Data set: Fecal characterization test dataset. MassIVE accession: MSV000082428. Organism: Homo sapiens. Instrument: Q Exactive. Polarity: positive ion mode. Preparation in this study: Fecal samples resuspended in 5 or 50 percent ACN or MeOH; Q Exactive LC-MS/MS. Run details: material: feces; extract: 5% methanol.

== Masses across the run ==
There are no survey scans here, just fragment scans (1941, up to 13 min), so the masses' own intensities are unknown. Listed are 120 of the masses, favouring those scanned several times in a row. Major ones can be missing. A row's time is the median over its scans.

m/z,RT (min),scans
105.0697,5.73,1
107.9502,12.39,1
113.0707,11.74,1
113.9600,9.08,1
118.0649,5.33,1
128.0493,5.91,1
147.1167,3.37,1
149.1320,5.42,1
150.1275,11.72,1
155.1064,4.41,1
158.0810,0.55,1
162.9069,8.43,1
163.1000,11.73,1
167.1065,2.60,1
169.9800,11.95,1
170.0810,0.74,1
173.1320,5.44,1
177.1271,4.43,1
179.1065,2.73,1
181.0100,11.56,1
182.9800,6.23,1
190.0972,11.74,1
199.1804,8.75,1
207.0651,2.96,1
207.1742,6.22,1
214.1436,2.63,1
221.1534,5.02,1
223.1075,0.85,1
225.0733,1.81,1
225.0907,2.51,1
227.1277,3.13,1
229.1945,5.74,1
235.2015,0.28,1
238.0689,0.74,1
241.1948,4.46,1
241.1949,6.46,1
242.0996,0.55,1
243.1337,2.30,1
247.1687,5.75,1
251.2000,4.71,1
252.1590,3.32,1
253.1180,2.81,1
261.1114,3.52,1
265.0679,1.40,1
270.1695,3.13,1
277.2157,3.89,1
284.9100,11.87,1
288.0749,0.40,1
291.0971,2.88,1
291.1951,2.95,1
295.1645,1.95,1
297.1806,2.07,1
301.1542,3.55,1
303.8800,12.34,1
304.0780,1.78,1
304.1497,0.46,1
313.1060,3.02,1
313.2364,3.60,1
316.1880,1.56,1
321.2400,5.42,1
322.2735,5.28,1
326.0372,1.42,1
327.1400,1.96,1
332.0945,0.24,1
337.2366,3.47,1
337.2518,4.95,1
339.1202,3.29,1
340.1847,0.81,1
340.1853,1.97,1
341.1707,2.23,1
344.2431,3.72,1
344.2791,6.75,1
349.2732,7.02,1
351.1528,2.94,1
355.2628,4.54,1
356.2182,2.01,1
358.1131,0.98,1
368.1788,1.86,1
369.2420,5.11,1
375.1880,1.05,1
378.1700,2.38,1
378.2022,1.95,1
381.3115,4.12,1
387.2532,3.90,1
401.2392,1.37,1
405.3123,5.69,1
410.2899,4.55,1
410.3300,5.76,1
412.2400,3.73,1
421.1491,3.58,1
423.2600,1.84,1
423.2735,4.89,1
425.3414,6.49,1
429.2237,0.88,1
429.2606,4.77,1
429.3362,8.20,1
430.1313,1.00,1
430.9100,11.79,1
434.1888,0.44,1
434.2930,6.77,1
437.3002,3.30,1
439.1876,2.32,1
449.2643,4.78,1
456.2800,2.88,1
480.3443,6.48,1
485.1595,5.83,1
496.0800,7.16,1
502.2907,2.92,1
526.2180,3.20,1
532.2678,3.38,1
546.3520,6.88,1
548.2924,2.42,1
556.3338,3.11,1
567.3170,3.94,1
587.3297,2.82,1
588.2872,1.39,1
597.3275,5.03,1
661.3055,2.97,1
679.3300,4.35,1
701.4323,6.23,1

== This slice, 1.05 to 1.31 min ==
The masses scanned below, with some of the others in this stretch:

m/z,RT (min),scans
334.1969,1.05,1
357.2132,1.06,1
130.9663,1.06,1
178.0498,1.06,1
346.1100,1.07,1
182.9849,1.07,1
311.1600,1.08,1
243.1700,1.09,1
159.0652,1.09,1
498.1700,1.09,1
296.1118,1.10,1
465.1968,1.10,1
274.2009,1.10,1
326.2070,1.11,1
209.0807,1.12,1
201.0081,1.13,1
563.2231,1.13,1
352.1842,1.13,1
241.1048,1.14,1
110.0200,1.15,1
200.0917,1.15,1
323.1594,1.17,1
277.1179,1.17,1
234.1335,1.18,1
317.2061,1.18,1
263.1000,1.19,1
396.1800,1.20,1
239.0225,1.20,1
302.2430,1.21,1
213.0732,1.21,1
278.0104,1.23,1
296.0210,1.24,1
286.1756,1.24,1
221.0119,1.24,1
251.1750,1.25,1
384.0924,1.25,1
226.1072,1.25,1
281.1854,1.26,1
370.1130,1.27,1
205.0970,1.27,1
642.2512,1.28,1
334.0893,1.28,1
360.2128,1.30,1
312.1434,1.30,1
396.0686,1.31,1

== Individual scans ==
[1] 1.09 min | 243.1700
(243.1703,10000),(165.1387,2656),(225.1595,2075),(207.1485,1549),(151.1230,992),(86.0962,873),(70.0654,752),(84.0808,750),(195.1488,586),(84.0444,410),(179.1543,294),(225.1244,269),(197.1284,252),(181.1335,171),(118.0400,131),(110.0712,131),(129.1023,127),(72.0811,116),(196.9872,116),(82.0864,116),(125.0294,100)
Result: The ion is C12H23N2O3+. Confidence 0.99.
Peaks:
- 70.0654 C4H8N+ (loss of C8H15NO3)
- 72.0811 C4H10N+ (loss of C8H13NO3)
- 84.0444 C4H6NO+ (loss of C8H17NO2)
- 84.0808 C5H10N+ (loss of C7H13NO3)
- 86.0962 C5H12N+ (loss of C7H11NO3)
- 129.1023 C6H13N2O+ (loss of C6H10O2)
- 151.1230 C9H15N2+ (loss of C3H8O3)
- 165.1387 C10H17N2+ (loss of C2H6O3)
- 179.1543 C11H19N2+ (loss of CH2O2 + H2O)
- 181.1335 C10H17N2O+ (loss of C2H6O2)
- 195.1488 C11H19N2O+ (loss of CH4O2)
- 197.1284 C10H17N2O2+ (loss of C2H6O)
- 207.1485 C12H19N2O+ (loss of 2 H2O)
- 225.1595 C12H21N2O2+ (loss of H2O)
- 243.1703 precursor

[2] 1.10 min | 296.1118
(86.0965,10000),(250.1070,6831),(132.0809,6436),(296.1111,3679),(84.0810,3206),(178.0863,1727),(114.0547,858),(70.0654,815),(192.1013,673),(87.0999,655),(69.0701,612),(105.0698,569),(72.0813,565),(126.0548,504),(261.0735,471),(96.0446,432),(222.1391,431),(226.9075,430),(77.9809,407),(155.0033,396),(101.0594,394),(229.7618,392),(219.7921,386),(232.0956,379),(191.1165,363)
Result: Likely formula C14H17NO6 ([M+H]+, ion C14H18NO6+). Confidence 0.86. Likely class: Carboxylic acids and derivatives.
Peaks:
- 69.0701 C5H9+
- 70.0654 C4H8N+
- 72.0813 C4H10N+
- 84.0810 C5H10N+
- 86.0965 C5H12N+
- 96.0446 C5H6NO+
- 105.0698 C8H9+ (loss of C6H9NO6)
- 114.0547 C5H8NO2+ (loss of C9H10O4)
- 126.0548 C6H8NO2+ (loss of C8H10O4)
- 132.0809 C9H10N+ (loss of C5H8O6)
- 178.0863 C10H12NO2+ (loss of C4H6O4)
- 192.1013 C11H14NO2+ (loss of C3H4O4)
- 250.1070 C13H16NO4+ (loss of CH2O2)
- 296.1111 precursor

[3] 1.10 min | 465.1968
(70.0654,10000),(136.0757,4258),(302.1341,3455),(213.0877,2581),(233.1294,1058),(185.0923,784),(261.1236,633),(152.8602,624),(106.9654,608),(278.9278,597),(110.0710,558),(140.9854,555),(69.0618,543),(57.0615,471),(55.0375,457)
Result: Likely formula C21H28N4O8 ([M+H]+, ion C21H29N4O8+). Confidence 0.95. Likely class: Polypeptides.
Candidates for C21H28N4O8 [M+H]+, with the chance of each:
- 19% CC(NC(=O)C(CC(=O)O)NC(=O)C1CCCN1C(=O)C(N)Cc1ccc(O)cc1)C(=O)O (in silico)
- 81% none of these
Peaks:
- 70.0654 C4H8N+
- 110.0710 C5H8N3+
- 136.0757 C8H10NO+
- 185.0923 C8H13N2O3+
- 213.0877 C9H13N2O4+
- 233.1294 C13H17N2O2+
- 261.1236 C14H17N2O3+
- 302.1341 C12H20N3O6+ (loss of C9H9NO2)

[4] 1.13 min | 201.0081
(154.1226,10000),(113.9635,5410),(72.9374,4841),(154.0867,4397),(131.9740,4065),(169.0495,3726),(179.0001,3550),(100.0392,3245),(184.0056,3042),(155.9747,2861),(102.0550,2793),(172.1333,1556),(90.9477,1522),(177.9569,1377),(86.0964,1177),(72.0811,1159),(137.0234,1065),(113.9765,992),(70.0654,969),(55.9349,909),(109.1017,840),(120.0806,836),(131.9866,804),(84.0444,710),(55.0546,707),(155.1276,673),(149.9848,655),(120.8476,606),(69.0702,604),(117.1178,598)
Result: Likely iron adduct ion: FeC6H11NO3+. Confidence 0.94.

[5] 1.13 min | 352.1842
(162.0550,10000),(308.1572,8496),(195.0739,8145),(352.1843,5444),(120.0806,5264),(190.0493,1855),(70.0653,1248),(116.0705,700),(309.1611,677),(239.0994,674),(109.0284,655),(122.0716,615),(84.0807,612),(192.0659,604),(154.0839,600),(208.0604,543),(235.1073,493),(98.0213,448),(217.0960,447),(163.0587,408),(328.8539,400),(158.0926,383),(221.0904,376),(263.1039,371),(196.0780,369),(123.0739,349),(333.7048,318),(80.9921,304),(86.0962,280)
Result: Likely formula C15H27N3O5 ([M+Na]+, ion C15H27N3NaO5+). Confidence 0.96.
Peaks:
- 70.0653 C4H8N+
- 84.0807 C5H10N+
- 98.0213 C2H5NNaO2+
- 109.0284 C6H5O2+
- 116.0705 C5H10NO2+
- 120.0806 C8H10N+
- 122.0716 C6H8N3+
- 154.0839 C6H13NNaO2+ (loss of C9H14N2O3)
- 162.0550 C9H8NO2+
- 190.0493 C10H8NO3+
- 192.0659 C10H10NO3+
- 195.0739 C7H12N2NaO3+ (loss of C8H15NO2)
- 235.1073 C12H15N2O3+
- 239.0994 C9H16N2NaO4+ (loss of C6H11NO)
- 308.1572 C13H23N3NaO4+ (loss of C2H4O)
- 352.1843 precursor

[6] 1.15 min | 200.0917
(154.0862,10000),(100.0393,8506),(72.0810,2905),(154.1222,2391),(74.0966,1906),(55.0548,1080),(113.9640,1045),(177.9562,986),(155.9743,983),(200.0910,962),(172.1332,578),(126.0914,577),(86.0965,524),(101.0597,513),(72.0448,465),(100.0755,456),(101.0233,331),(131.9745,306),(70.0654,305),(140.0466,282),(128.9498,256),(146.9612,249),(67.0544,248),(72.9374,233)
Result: The ion is C9H14NO4+. Confidence 1.00. Likely class: Carboxylic acids and derivatives.
Candidates, with the chance of each:
- 41% 2-(3-carboxypropanoylamino)-3-methylbutanoic acid, CC(C)C(NC(=O)CCC(=O)O)C(=O)O as [M+H-H2O]+
- 3% 2-(2,5-dihydroxypyrrol-1-yl)-3-methylbutanoic acid, CC(C)C(C(=O)O)n1c(O)ccc1O as [M+H]+
- 56% none of these
Peaks:
- 55.0548 C4H7+ (loss of C5H7NO4)
- 72.0448 C3H6NO+ (loss of C6H8O3)
- 72.0810 C4H10N+ (loss of C5H4O4)
- 86.0965 C5H12N+ (loss of C4H2O4)
- 100.0393 C4H6NO2+ (loss of C5H8O2)
- 100.0755 C5H10NO+ (loss of C4H4O3)
- 101.0597 C5H9O2+ (loss of C4H5NO2)
- 126.0914 C7H12NO+ (loss of C2H2O3)
- 154.0862 C8H12NO2+ (loss of CH2O2)
- 200.0910 precursor

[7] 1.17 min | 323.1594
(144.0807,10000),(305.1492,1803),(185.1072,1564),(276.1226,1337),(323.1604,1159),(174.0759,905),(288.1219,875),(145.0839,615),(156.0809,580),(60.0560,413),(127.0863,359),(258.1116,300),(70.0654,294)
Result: Likely formula C16H22N2O5 ([M+H]+, ion C16H23N2O5+). Confidence 0.97.
Candidates for C16H22N2O5 [M+H]+, with the chance of each:
- 7% OCC1OC(O)C(NCCc2c[nH]c3ccccc23)C(O)C1O (in silico)
- 6% NCCc1cn(C2OC(CO)C(O)C(O)C2O)c2ccccc12
- 3% OCC1OC(NCCc2c[nH]c3ccccc23)C(O)C(O)C1O (in silico)
- 84% none of these
Peaks:
- 144.0807 C10H10N+ (loss of C6H13NO5)
- 156.0809 C11H10N+ (loss of C5H13NO5)
- 174.0759 C7H12NO4+ (loss of C9H11NO)
- 185.1072 C12H13N2+ (loss of C4H10O5)
- 276.1226 C15H18NO4+ (loss of CH5NO)
- 288.1219 C16H18NO4+ (loss of H2O + NH3)
- 305.1492 C16H21N2O4+ (loss of H2O)
- 323.1604 precursor

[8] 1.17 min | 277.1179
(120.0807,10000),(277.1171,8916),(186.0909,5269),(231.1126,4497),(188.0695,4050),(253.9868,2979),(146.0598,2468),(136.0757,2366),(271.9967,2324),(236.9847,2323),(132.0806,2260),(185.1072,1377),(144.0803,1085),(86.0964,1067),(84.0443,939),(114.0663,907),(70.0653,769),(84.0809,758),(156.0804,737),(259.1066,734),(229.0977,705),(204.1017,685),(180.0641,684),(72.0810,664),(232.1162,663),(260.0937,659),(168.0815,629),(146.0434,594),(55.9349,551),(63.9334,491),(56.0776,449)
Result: The ion is C14H17N2O4+. Confidence 1.00. Likely class: Carboxylic acids and derivatives.
Peaks:
- 70.0653 C4H8N+
- 72.0810 C4H10N+
- 84.0443 C4H6NO+ (loss of C10H11NO3)
- 84.0809 C5H10N+ (loss of C9H7NO4)
- 86.0964 C5H12N+ (loss of C9H5NO4)
- 120.0807 C8H10N+ (loss of C6H7NO4)
- 132.0806 C9H10N+ (loss of C5H7NO4)
- 136.0757 C8H10NO+ (loss of C6H7NO3)
- 144.0803 C10H10N+ (loss of C4H7NO4)
- 146.0598 C9H8NO+ (loss of C5H9NO3)
- 156.0804 C11H10N+ (loss of C3H7NO4)
- 168.0815 C12H10N+ (loss of C2H7NO4)
- 185.1072 C12H13N2+ (loss of C2H4O4)
- 186.0909 C12H12NO+ (loss of C2H5NO3)
- 204.1017 C12H14NO2+ (loss of C2H3NO2)
- 229.0977 C13H13N2O2+ (loss of CH4O2)
- 231.1126 C13H15N2O2+ (loss of CH2O2)
- 259.1066 C14H15N2O3+ (loss of H2O)
- 277.1171 precursor

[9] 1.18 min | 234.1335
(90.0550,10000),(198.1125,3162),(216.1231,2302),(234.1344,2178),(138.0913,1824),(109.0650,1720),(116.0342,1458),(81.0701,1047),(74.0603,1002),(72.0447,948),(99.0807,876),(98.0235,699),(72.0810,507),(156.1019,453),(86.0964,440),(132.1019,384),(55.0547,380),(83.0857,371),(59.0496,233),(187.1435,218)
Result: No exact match. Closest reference: pantothenic acid, CC(C)(CO)C(O)C(=O)NCCC(=O)O ([M+H]+ 220.1179), shifted by +14.0157 (+CH2). Likely C10H19NO5, observed as [M+H]+. The link is tentative.
Peaks:
- 55.0547 C4H7+ (loss of C6H13NO5)
- 59.0496 C3H7O+ (loss of C7H13NO4)
- 72.0447 C3H6NO+ (loss of C7H14O4)
- 74.0603 C3H8NO+ (loss of C7H12O4)
- 81.0701 C6H9+ (loss of C4H11NO5)
- 83.0857 C6H11+ (loss of C4H9NO5)
- 86.0964 C5H12N+ (loss of C5H8O5)
- 90.0550 C3H8NO2+ (loss of C7H12O3)
- 98.0235 C4H4NO2+
- 99.0807 C6H11O+ (loss of C4H9NO4)
- 109.0650 C7H9O+
- 116.0342 C4H6NO3+ (loss of C6H14O2)
- 138.0913 C8H12NO+
- 156.1019 C8H14NO2+ (loss of C2H6O3)
- 198.1125 C10H16NO3+ (loss of 2 H2O)
- 216.1231 C10H18NO4+ (loss of H2O)
- 234.1344 precursor

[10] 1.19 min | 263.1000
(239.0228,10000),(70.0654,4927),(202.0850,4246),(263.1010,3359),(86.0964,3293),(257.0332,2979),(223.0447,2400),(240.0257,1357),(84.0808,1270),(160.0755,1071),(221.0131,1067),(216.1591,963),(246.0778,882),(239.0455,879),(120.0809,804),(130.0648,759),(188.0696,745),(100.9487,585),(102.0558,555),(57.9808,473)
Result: Low-mass fragments fit 120.0809 C8H10N+, 86.0964 C5H12N+, 84.0808 C5H10N+, 70.0654 C4H8N+. Possible markers: 86.0964 (leucine or isoleucine immonium), 70.0654 (proline immonium). No formula scored well. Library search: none.

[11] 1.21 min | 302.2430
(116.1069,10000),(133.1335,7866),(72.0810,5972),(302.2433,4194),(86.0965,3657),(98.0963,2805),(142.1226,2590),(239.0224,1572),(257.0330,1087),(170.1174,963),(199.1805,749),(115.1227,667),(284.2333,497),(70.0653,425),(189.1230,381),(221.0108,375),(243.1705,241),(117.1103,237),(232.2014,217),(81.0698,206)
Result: Likely formula C15H31N3O3 ([M+H]+, ion C15H32N3O3+). Confidence 0.86. Likely class: Carboxylic acids and derivatives.
Peaks:
- 70.0653 C4H8N+
- 72.0810 C4H10N+
- 86.0965 C5H12N+
- 98.0963 C6H12N+
- 115.1227 C6H15N2+ (loss of C9H17NO3)
- 116.1069 C6H14NO+ (loss of C9H18N2O2)
- 133.1335 C6H17N2O+ (loss of C9H15NO2)
- 142.1226 C8H16NO+ (loss of C7H16N2O2)
- 170.1174 C9H16NO2+ (loss of C6H16N2O)
- 199.1805 C11H23N2O+ (loss of C4H9NO2)
- 284.2333 C15H30N3O2+ (loss of H2O)
- 302.2433 precursor

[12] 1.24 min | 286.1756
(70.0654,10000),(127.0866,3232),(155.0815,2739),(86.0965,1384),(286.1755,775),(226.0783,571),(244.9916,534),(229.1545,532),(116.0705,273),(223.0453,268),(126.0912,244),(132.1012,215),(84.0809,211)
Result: Likely formula C13H23N3O4 ([M+H]+, ion C13H24N3O4+). Confidence 0.98.
Candidates for C13H23N3O4 [M+H]+, with the chance of each:
- 16% Gly-Pro-Ile, CCC(C)C(NC(=O)C1CCCN1C(=O)CN)C(=O)O
- 10% Gly-Pro-Leu, CC(C)CC(NC(=O)C1CCCN1C(=O)CN)C(=O)O
- 74% none of these
Peaks:
- 70.0654 C4H8N+
- 86.0965 C5H12N+
- 127.0866 C6H11N2O+ (loss of C7H13NO3)
- 155.0815 C7H11N2O2+ (loss of C6H13NO2)
- 229.1545 C11H21N2O3+ (loss of C2H3NO)
- 286.1755 precursor

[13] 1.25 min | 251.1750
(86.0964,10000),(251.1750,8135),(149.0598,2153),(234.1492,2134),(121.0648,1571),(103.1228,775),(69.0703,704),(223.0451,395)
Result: Likely formula C14H22N2O2 ([M+H]+, ion C14H23N2O2+). Confidence 0.96.
Candidates for C14H22N2O2 [M+H]+, with the chance of each:
- 14% NCCCCCNC(=O)CCc1ccccc1O (in silico)
- 7% NCCCCCNC(=O)CCc1ccc(O)cc1 (in silico)
- 79% none of these
Peaks:
- 69.0703 C5H9+ (loss of C9H14N2O2)
- 86.0964 C5H12N+ (loss of C9H11NO2)
- 103.1228 C5H15N2+ (loss of C9H8O2)
- 121.0648 C8H9O+ (loss of C6H14N2O)
- 149.0598 C9H9O2+ (loss of C5H14N2)
- 234.1492 C14H20NO2+ (loss of NH3)
- 251.1750 precursor

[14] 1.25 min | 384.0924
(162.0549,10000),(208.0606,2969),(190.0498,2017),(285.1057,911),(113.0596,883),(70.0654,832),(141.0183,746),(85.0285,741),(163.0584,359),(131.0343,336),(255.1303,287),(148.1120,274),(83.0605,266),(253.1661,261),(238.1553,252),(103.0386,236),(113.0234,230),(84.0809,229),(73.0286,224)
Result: Likely formula C16H17NO10 ([M+H]+, ion C16H18NO10+). Confidence 0.98. Likely class: Organooxygen compounds.
Peaks:
- 70.0654 C4H8N+
- 85.0285 C4H5O2+
- 113.0596 C6H9O2+
- 141.0183 C6H5O4+
- 162.0549 C9H8NO2+
- 190.0498 C10H8NO3+ (loss of C6H10O7)
- 208.0606 C10H10NO4+ (loss of C6H8O6)

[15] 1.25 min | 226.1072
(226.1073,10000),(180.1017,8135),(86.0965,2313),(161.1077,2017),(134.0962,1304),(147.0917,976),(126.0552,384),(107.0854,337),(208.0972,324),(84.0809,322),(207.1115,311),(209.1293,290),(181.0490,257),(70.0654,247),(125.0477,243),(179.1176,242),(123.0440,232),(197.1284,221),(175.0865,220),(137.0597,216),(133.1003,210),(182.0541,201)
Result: Likely formula C11H15NO4 ([M+H]+, ion C11H16NO4+). Confidence 0.93. Likely class: Carboxylic acids and derivatives.
Peaks:
- 86.0965 C5H12N+ (loss of C6H4O4)
- 107.0854 C8H11+ (loss of C3H5NO4)
- 126.0552 C6H8NO2+ (loss of C5H8O2)
- 134.0962 C9H12N+ (loss of C2H4O4)
- 180.1017 C10H14NO2+ (loss of CH2O2)
- 226.1073 precursor

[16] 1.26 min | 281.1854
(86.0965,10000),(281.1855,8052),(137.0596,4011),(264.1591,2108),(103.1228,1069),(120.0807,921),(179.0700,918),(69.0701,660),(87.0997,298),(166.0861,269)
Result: Likely formula C15H24N2O3 ([M+H]+, ion C15H25N2O3+). Confidence 0.97. Likely class: Phenols.
Candidates for C15H24N2O3 [M+H]+, with the chance of each:
- 21% COc1cc(CCC(=O)NCCCCCN)ccc1O (in silico)
- 79% none of these
Peaks:
- 69.0701 C5H9+
- 86.0965 C5H12N+ (loss of C10H13NO3)
- 103.1228 C5H15N2+ (loss of C10H10O3)
- 120.0807 C8H10N+ (loss of C7H15NO3)
- 137.0596 C8H9O2+ (loss of C7H16N2O)
- 179.0700 C10H11O3+ (loss of C5H14N2)
- 264.1591 C15H22NO3+ (loss of NH3)
- 281.1855 precursor

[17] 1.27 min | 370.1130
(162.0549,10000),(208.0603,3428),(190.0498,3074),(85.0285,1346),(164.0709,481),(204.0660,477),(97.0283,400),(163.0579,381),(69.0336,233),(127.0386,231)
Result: The ion is C16H20NO9+. Confidence 1.00. Likely class: Indoles and derivatives.
Peaks:
- 85.0285 C4H5O2+
- 97.0283 C5H5O2+
- 162.0549 C9H8NO2+
- 164.0709 C9H10NO2+
- 190.0498 C10H8NO3+ (loss of C6H12O6)
- 204.0660 C11H10NO3+ (loss of C5H10O6)
- 208.0603 C10H10NO4+ (loss of C6H10O5)

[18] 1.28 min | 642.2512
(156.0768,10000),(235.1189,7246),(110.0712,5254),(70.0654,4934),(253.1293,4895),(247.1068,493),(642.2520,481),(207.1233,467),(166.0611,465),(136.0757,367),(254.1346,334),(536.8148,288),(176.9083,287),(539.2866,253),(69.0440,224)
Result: The ion is C29H36N7O10+. Confidence 0.98. Likely class: Polypeptides.
Peaks:
- 70.0654 C4H8N+
- 110.0712 C5H8N3+
- 156.0768 C6H10N3O2+
- 166.0611 C7H8N3O2+
- 235.1189 C11H15N4O2+
- 247.1068 C13H15N2O3+
- 253.1293 C11H17N4O3+
- 642.2520 precursor

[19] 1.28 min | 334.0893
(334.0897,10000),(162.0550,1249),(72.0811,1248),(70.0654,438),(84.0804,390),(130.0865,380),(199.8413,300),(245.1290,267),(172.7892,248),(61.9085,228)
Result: Tentative formulas, best first: C14H17NNaO7+, score 0.51; C20H16NO2S+, score 0.24; C9H21NO10P+, score 0.12. Top candidate: [M+Na]+ of C14H17NO7. Assuming C14H17NNaO7+: peaks explained: 162.0550 C9H8NO2+, 130.0865 C6H12NO2+, 84.0804 C5H10N+, 72.0811 C4H10N+, 70.0654 C4H8N+. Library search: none.

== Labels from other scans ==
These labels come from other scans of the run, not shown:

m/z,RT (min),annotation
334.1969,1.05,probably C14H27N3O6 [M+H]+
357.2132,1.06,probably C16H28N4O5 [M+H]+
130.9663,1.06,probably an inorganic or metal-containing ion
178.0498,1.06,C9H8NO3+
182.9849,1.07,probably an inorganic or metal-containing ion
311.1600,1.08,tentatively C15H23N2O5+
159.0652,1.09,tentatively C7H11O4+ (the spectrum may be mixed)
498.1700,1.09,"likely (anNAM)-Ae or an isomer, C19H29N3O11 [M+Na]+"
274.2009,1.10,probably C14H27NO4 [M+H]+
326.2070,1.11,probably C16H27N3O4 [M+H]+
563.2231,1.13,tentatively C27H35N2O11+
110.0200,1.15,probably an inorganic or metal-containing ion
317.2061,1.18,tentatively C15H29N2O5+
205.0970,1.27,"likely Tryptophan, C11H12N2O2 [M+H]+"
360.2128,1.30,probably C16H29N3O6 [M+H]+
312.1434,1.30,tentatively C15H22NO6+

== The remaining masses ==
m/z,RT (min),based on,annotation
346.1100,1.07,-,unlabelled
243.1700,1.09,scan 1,C12H23N2O3+
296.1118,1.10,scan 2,probably C14H17NO6 [M+H]+
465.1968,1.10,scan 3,probably C21H28N4O8 [M+H]+
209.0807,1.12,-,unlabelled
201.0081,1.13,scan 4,probably an iron adduct ion
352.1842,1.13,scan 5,probably C15H27N3O5 [M+Na]+
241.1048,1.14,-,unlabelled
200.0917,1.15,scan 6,C9H14NO4+
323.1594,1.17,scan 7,probably C16H22N2O5 [M+H]+
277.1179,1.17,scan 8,C14H17N2O4+
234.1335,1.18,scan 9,probably C10H19NO5 [M+H]+
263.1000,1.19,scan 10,unlabelled
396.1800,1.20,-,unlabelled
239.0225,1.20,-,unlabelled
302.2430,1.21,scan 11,probably C15H31N3O3 [M+H]+
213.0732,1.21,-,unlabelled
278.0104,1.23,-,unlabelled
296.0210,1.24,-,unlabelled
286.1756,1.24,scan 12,probably C13H23N3O4 [M+H]+
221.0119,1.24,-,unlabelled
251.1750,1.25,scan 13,probably C14H22N2O2 [M+H]+
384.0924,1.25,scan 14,probably C16H17NO10 [M+H]+
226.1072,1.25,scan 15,probably C11H15NO4 [M+H]+
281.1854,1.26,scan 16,probably C15H24N2O3 [M+H]+
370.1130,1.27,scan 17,C16H20NO9+
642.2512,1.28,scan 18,C29H36N7O10+
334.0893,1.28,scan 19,unlabelled
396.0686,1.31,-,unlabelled